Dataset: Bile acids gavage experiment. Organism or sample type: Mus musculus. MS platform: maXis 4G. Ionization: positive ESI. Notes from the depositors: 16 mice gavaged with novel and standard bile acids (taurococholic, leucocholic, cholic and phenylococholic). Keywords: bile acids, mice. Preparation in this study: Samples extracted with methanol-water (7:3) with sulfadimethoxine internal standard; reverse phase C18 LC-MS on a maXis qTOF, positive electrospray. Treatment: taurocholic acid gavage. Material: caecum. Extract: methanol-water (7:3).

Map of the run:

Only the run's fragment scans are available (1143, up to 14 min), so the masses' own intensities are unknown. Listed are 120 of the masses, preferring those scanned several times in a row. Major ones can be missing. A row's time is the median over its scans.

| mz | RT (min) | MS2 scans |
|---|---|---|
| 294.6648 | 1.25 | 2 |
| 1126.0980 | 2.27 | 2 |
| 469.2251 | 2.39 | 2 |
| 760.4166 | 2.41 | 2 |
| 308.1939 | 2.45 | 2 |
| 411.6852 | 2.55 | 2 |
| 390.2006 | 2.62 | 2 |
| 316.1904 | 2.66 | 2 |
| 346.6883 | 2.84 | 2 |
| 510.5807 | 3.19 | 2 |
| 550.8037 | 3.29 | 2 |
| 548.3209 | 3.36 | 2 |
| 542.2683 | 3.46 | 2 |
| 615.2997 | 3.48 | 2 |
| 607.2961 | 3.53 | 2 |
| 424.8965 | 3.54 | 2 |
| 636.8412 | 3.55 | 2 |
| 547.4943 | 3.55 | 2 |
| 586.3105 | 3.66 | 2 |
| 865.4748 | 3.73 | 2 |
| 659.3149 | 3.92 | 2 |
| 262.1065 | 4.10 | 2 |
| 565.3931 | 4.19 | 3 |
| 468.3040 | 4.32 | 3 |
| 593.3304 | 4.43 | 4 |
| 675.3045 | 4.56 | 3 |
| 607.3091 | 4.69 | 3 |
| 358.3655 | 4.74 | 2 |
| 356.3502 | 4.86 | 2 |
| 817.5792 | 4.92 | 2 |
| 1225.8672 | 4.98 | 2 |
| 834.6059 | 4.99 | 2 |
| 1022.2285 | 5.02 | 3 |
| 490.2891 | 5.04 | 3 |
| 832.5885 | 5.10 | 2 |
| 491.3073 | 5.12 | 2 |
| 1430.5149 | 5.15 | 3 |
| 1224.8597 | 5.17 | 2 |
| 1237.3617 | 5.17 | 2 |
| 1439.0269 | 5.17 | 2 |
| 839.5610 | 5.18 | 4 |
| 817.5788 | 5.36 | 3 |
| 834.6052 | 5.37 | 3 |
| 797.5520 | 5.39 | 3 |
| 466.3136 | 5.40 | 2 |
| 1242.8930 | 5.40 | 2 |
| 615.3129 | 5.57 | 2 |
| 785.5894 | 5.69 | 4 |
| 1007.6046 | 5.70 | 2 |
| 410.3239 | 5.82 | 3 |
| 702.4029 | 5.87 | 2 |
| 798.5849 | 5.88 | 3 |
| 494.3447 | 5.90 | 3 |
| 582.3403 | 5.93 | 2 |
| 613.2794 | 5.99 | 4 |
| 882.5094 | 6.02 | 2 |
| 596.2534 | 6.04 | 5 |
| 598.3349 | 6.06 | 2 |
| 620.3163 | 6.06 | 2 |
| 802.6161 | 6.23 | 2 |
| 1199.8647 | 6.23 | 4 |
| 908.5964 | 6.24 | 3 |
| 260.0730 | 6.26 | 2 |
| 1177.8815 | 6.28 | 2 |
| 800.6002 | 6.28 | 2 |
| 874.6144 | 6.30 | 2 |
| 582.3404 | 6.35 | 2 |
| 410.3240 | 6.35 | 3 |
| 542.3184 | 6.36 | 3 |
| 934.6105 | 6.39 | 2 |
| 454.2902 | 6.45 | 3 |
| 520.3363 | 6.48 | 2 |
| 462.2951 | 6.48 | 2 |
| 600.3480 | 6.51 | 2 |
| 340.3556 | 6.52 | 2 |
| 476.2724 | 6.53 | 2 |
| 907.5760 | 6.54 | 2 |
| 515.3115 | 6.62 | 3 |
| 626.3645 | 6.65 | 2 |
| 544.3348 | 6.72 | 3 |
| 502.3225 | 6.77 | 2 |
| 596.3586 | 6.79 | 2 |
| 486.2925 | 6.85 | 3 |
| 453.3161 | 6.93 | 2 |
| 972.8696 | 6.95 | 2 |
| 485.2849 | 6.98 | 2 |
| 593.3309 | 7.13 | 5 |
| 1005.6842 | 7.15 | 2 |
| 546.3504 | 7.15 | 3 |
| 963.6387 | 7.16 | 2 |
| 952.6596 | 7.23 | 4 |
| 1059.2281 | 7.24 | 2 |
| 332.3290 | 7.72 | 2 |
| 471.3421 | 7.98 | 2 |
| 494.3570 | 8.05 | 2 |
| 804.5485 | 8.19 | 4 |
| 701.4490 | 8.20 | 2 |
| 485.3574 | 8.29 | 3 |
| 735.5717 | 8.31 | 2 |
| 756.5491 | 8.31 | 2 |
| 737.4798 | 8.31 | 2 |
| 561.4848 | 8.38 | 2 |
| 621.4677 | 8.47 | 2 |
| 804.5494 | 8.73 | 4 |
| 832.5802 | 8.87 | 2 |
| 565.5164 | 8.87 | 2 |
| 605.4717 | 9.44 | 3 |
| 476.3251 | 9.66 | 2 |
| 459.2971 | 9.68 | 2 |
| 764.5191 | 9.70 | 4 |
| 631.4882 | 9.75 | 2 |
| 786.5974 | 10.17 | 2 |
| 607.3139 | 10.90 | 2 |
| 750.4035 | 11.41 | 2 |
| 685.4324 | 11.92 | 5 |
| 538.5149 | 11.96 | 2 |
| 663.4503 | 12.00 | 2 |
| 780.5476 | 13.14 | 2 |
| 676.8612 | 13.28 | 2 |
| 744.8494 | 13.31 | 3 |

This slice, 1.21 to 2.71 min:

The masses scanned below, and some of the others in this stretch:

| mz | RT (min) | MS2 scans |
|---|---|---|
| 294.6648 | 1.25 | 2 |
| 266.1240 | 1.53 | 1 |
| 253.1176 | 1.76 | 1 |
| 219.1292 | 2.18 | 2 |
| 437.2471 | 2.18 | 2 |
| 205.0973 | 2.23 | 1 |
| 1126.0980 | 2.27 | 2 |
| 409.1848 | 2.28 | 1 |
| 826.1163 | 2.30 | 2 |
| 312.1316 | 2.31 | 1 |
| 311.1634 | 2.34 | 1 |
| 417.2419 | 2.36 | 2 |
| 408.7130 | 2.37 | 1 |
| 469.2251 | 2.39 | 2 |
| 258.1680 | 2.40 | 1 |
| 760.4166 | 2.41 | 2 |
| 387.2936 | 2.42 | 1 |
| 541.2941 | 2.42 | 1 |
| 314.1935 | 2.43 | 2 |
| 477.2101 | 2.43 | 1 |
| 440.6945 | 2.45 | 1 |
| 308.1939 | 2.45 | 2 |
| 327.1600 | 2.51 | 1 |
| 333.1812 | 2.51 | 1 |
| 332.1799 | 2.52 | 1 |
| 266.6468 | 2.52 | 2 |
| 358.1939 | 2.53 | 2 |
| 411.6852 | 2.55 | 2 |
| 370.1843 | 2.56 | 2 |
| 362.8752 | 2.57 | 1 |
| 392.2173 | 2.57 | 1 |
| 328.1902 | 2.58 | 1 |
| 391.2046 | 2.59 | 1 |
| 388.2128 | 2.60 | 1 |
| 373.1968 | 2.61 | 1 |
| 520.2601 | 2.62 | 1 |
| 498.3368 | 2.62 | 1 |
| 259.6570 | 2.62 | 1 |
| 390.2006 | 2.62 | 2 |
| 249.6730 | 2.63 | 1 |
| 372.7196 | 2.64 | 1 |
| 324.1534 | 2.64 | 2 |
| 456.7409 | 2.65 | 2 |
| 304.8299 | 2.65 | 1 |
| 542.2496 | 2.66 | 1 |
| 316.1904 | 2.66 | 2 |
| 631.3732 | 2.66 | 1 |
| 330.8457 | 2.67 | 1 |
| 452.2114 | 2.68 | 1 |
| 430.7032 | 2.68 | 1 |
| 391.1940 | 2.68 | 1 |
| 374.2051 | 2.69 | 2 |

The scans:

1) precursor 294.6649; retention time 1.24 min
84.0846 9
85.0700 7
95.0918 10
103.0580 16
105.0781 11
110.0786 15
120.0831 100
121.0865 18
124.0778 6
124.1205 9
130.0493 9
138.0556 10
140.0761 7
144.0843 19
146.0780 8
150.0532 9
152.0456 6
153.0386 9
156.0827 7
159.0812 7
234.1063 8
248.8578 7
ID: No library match. Formula: undetermined.

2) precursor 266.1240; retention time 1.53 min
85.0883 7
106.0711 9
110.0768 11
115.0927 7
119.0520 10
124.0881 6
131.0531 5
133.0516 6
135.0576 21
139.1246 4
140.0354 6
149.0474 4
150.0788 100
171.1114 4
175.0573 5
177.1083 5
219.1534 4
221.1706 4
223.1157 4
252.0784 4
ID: Ion C11H16N5O3+, likely [M+H]+ of C11H15N5O3; structure open.
Chance of each structure for C11H15N5O3 [M+H]+:
- N6-Methyl-deoxyadenosine, CNc1ncnc2c1ncn2C1CC(O)C(CO)O1 (0.10)
- 2-(hydroxymethyl)-5-(6-imino-1-methylpurin-9-yl)oxolan-3-ol, Cn1cnc2c(ncn2C2CC(O)C(CO)O2)c1=N (0.05)
- other (0.85)
Peak formulas, by exact mass:
- m/z 133.0516 C6H5N4+
- m/z 140.0354 C6H6NO3+
- m/z 150.0788 C8H10N2O+•

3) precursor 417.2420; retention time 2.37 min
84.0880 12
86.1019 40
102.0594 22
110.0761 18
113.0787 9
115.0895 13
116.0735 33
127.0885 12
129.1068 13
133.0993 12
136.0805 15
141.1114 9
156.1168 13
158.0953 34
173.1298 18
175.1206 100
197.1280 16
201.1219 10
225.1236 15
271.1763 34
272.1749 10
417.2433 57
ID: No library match. Formula: undetermined.

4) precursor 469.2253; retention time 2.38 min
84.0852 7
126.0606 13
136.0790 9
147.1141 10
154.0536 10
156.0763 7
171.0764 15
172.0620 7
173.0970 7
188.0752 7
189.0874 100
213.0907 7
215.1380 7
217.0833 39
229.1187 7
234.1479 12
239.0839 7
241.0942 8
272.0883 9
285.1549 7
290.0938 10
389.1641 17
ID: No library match. Formula: undetermined. Fragments with one fitting formula: 172.0620 C8H6N5+, 171.0764 C7H11N2O3+, 156.0763 C6H10N3O2+.

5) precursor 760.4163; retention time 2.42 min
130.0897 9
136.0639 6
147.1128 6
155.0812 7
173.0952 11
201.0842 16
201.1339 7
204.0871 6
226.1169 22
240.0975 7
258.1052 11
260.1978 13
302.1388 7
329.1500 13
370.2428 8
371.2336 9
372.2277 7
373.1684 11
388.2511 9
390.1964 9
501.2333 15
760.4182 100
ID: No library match. Formula: undetermined. Fragments with one fitting formula: 147.1128 C6H15N2O2+.

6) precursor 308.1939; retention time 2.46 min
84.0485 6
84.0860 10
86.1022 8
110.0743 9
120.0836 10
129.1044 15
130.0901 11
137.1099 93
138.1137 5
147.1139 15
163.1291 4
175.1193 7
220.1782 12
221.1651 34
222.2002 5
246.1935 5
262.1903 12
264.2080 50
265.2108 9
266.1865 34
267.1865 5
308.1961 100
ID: Ion formula probably C16H26N3O3+. A better scan would help confirm this.

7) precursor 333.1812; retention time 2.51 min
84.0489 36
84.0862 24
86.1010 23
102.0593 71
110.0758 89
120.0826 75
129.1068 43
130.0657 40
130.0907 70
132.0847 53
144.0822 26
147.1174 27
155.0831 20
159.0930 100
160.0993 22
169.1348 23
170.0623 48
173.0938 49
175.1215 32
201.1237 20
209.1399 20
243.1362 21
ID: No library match. Formula: undetermined. Fragments with one fitting formula: 147.1174 C11H15+, 130.0657 C9H8N+.

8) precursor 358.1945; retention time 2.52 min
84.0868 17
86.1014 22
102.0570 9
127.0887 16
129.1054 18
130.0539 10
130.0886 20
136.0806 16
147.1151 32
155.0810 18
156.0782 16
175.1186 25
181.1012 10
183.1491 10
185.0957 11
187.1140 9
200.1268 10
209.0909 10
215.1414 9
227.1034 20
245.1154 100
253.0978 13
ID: Ion formula probably C16H28N3O6+. A better scan would help confirm this.

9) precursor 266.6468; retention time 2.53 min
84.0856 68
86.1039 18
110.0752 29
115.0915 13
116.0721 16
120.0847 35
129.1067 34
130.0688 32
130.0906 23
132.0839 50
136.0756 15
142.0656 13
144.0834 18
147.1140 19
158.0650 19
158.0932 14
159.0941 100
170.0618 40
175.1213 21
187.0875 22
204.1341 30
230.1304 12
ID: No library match. Formula: undetermined.

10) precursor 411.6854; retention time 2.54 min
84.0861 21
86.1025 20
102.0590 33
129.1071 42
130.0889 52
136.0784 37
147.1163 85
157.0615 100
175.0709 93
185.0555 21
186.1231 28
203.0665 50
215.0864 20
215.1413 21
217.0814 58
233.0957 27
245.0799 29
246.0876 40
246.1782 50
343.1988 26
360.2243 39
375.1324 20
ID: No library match. Formula: undetermined.

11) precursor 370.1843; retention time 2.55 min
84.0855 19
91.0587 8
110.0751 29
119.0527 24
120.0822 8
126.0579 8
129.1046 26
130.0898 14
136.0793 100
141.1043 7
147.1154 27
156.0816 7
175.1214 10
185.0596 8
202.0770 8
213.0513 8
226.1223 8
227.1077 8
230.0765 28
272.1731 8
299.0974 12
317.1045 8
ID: Ion formula probably C18H28NO7+. Some main peaks are unassigned, so the spectrum may be mixed.

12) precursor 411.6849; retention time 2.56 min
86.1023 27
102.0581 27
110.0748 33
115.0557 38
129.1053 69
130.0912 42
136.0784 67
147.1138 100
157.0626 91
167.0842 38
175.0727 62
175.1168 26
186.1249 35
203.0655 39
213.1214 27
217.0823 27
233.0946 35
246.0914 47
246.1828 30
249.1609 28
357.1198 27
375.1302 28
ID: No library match. Formula: undetermined.

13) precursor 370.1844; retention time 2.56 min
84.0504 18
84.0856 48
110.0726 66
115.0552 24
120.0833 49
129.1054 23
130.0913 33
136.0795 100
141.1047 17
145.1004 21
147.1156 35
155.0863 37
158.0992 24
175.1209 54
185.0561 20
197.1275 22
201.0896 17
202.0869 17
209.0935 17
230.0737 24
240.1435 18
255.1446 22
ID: Ion formula probably C18H28NO7+. Some main peaks are unassigned, so the spectrum may be mixed.

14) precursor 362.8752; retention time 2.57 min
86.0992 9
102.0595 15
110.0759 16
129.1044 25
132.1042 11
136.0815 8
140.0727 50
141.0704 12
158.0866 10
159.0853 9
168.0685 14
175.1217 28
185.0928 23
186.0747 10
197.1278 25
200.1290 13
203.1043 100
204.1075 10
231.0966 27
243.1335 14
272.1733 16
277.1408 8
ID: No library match. Formula: undetermined. Fragments with one fitting formula: 141.0704 C11H9+.

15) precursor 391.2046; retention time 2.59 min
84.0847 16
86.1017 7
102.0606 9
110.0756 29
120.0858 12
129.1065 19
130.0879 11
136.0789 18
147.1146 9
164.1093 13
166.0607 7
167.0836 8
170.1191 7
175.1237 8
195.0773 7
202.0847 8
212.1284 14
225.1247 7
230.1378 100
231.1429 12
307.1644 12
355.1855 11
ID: The ion is C17H31N2O8+. A better scan would help confirm this.

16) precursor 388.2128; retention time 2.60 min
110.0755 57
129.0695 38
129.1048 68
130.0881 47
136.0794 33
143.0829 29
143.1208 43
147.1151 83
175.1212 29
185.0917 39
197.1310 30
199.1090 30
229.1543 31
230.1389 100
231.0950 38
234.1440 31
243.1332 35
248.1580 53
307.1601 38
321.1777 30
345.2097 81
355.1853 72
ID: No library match. Formula: undetermined. Neutral losses: HNCO to 345.2097. Fragments with one fitting formula: 129.0695 C10H9+.

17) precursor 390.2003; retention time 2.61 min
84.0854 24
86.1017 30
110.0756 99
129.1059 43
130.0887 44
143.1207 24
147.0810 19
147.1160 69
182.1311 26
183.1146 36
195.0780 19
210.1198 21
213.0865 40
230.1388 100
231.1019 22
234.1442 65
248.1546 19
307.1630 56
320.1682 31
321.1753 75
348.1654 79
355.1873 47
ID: Ion formula probably C20H28N3O5+. Another ion of the same compound would help confirm this.

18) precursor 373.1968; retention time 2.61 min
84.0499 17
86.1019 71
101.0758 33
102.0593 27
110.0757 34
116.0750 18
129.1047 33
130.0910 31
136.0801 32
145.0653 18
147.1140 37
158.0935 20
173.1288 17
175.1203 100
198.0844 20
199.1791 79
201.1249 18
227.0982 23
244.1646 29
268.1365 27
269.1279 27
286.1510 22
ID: Ion formula probably C22H29O5+. A better scan would help confirm this. Some main peaks are unassigned, so the spectrum may be mixed.

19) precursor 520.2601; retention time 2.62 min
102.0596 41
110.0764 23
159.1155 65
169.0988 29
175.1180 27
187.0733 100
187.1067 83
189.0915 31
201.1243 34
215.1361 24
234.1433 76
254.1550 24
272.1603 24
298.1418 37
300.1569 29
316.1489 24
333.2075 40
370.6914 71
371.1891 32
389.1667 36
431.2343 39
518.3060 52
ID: Ion formula probably C21H38N5O10+. A better scan would help confirm this.
Peak formulas, by exact mass:
- m/z 189.0915 C12H13O2+
- m/z 201.1243 C9H17N2O3+
- m/z 254.1550 C17H20NO+
- m/z 272.1603 C12H22N3O4+
- m/z 298.1418 C15H22O6+•
- m/z 300.1569 C13H22N3O5+
- m/z 389.1667 C15H25N4O8+
- m/z 431.2343 C15H35N4O10+ loss of C6H3N

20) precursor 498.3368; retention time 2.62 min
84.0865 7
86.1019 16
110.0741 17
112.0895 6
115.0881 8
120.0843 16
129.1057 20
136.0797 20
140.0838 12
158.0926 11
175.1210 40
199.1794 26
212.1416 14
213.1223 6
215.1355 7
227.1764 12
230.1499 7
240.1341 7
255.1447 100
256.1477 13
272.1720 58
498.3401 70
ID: Ion C23H44N7O5+, likely [M+H]+ of C23H43N7O5; structure open. Likely class: Polypeptides.
Chance of each structure for C23H43N7O5 [M+H]+:
- CCC(C)C(N)C(=O)NC(C(=O)N1CCCC1C(=O)NC(CCCNC(=N)N)C(=O)O)C(C)CC (in silico) (0.05)
- CCC(C)C(NC(=O)C(N)CC(C)C)C(=O)N1CCCC1C(=O)NC(CCCNC(=N)N)C(=O)O (in silico) (0.03)
- CCC(C)C(N)C(=O)NC(CC(C)C)C(=O)N1CCCC1C(=O)NC(CCCNC(=N)N)C(=O)O (in silico) (0.03)
- other (0.89)
Peak formulas, by exact mass:
- m/z 158.0926 C6H12N3O2+
- m/z 227.1764 C12H23N2O2+
- m/z 230.1499 C10H20N3O3+
- m/z 240.1341 C11H18N3O3+
- m/z 255.1447 C11H19N4O3+
- m/z 272.1720 C11H22N5O3+
- m/z 498.3401 C23H44N7O5+ (precursor)

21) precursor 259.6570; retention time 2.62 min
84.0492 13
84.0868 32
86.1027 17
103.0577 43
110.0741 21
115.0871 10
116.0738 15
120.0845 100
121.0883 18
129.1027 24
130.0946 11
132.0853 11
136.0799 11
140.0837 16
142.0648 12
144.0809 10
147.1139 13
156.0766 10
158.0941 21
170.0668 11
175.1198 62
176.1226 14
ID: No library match. Formula: undetermined.

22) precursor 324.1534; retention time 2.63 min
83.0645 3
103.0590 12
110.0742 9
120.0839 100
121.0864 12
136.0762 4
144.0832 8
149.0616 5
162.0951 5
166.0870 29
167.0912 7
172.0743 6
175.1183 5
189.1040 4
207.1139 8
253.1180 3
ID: The ion is C15H22N3O5+. Some main peaks are unassigned, so the spectrum may be mixed.

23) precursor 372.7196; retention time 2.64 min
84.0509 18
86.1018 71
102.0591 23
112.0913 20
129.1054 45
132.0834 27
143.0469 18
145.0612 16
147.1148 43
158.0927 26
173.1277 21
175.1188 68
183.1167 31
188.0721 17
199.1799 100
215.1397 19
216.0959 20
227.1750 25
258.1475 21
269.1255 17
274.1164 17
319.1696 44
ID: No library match. Formula: undetermined. Fragments with one fitting formula: 158.0927 C6H12N3O2+, 145.0612 C5H9N2O3+.

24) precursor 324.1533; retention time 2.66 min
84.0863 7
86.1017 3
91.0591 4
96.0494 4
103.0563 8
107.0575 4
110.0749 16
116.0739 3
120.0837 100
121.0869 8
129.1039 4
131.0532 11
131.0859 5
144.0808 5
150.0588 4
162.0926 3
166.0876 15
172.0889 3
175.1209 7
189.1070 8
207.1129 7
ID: The ion is C15H22N3O5+. A better scan would help confirm this. Some main peaks are unassigned, so the spectrum may be mixed.

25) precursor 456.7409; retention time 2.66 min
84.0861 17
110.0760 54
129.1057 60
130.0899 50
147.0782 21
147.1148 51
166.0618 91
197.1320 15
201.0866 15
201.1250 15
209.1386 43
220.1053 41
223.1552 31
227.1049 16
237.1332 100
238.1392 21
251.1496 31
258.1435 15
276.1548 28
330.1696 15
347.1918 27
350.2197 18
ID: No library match. Formula: undetermined.

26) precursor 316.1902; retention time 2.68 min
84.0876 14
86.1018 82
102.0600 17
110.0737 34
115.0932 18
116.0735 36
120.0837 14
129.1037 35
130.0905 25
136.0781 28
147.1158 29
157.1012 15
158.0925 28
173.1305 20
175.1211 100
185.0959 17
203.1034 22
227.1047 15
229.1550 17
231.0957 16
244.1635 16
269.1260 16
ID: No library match. Formula: undetermined. Fragments with one fitting formula: 157.1012 C12H13+.

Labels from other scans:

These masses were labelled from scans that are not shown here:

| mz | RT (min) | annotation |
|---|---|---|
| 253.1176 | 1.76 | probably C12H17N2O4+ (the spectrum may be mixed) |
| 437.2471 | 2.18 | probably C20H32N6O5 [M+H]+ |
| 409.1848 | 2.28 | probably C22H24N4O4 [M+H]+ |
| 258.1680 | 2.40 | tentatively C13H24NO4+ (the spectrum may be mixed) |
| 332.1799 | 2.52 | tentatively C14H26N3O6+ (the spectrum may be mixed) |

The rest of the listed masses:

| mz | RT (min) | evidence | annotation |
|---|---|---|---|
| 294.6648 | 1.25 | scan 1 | unknown |
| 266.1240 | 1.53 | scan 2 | probably C11H15N5O3 [M+H]+ |
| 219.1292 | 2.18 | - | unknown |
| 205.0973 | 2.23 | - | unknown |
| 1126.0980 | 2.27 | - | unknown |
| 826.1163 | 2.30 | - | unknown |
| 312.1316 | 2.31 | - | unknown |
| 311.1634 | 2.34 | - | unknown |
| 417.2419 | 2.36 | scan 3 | unknown |
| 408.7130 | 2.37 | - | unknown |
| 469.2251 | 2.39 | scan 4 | unknown |
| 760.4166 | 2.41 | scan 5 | unknown |
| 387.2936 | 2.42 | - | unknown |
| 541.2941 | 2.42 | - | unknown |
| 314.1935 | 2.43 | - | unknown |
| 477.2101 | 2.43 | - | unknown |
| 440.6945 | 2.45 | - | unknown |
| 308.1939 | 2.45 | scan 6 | tentatively C16H26N3O3+ |
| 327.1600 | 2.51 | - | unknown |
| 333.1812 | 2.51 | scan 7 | unknown |
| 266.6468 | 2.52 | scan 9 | unknown |
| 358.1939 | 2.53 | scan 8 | tentatively C16H28N3O6+ |
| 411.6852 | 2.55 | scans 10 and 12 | unknown |
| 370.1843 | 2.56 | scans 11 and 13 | tentatively C18H28NO7+ (the spectrum may be mixed) |
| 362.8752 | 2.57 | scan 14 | unknown |
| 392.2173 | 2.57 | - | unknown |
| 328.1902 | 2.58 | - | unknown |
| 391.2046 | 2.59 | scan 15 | probably C17H31N2O8+ |
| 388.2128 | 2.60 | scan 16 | unknown |
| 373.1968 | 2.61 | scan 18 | tentatively C22H29O5+ (the spectrum may be mixed) |
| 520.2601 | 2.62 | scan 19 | tentatively C21H38N5O10+ |
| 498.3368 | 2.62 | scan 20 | probably C23H43N7O5 [M+H]+ |
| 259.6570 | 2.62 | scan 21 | unknown |
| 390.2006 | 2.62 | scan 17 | tentatively C20H28N3O5+ |
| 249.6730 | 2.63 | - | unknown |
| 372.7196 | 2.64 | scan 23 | unknown |
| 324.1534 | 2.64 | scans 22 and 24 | probably C15H22N3O5+ (the spectrum may be mixed) |
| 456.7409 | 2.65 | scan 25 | unknown |
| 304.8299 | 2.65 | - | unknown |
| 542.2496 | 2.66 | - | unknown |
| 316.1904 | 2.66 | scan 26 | unknown |
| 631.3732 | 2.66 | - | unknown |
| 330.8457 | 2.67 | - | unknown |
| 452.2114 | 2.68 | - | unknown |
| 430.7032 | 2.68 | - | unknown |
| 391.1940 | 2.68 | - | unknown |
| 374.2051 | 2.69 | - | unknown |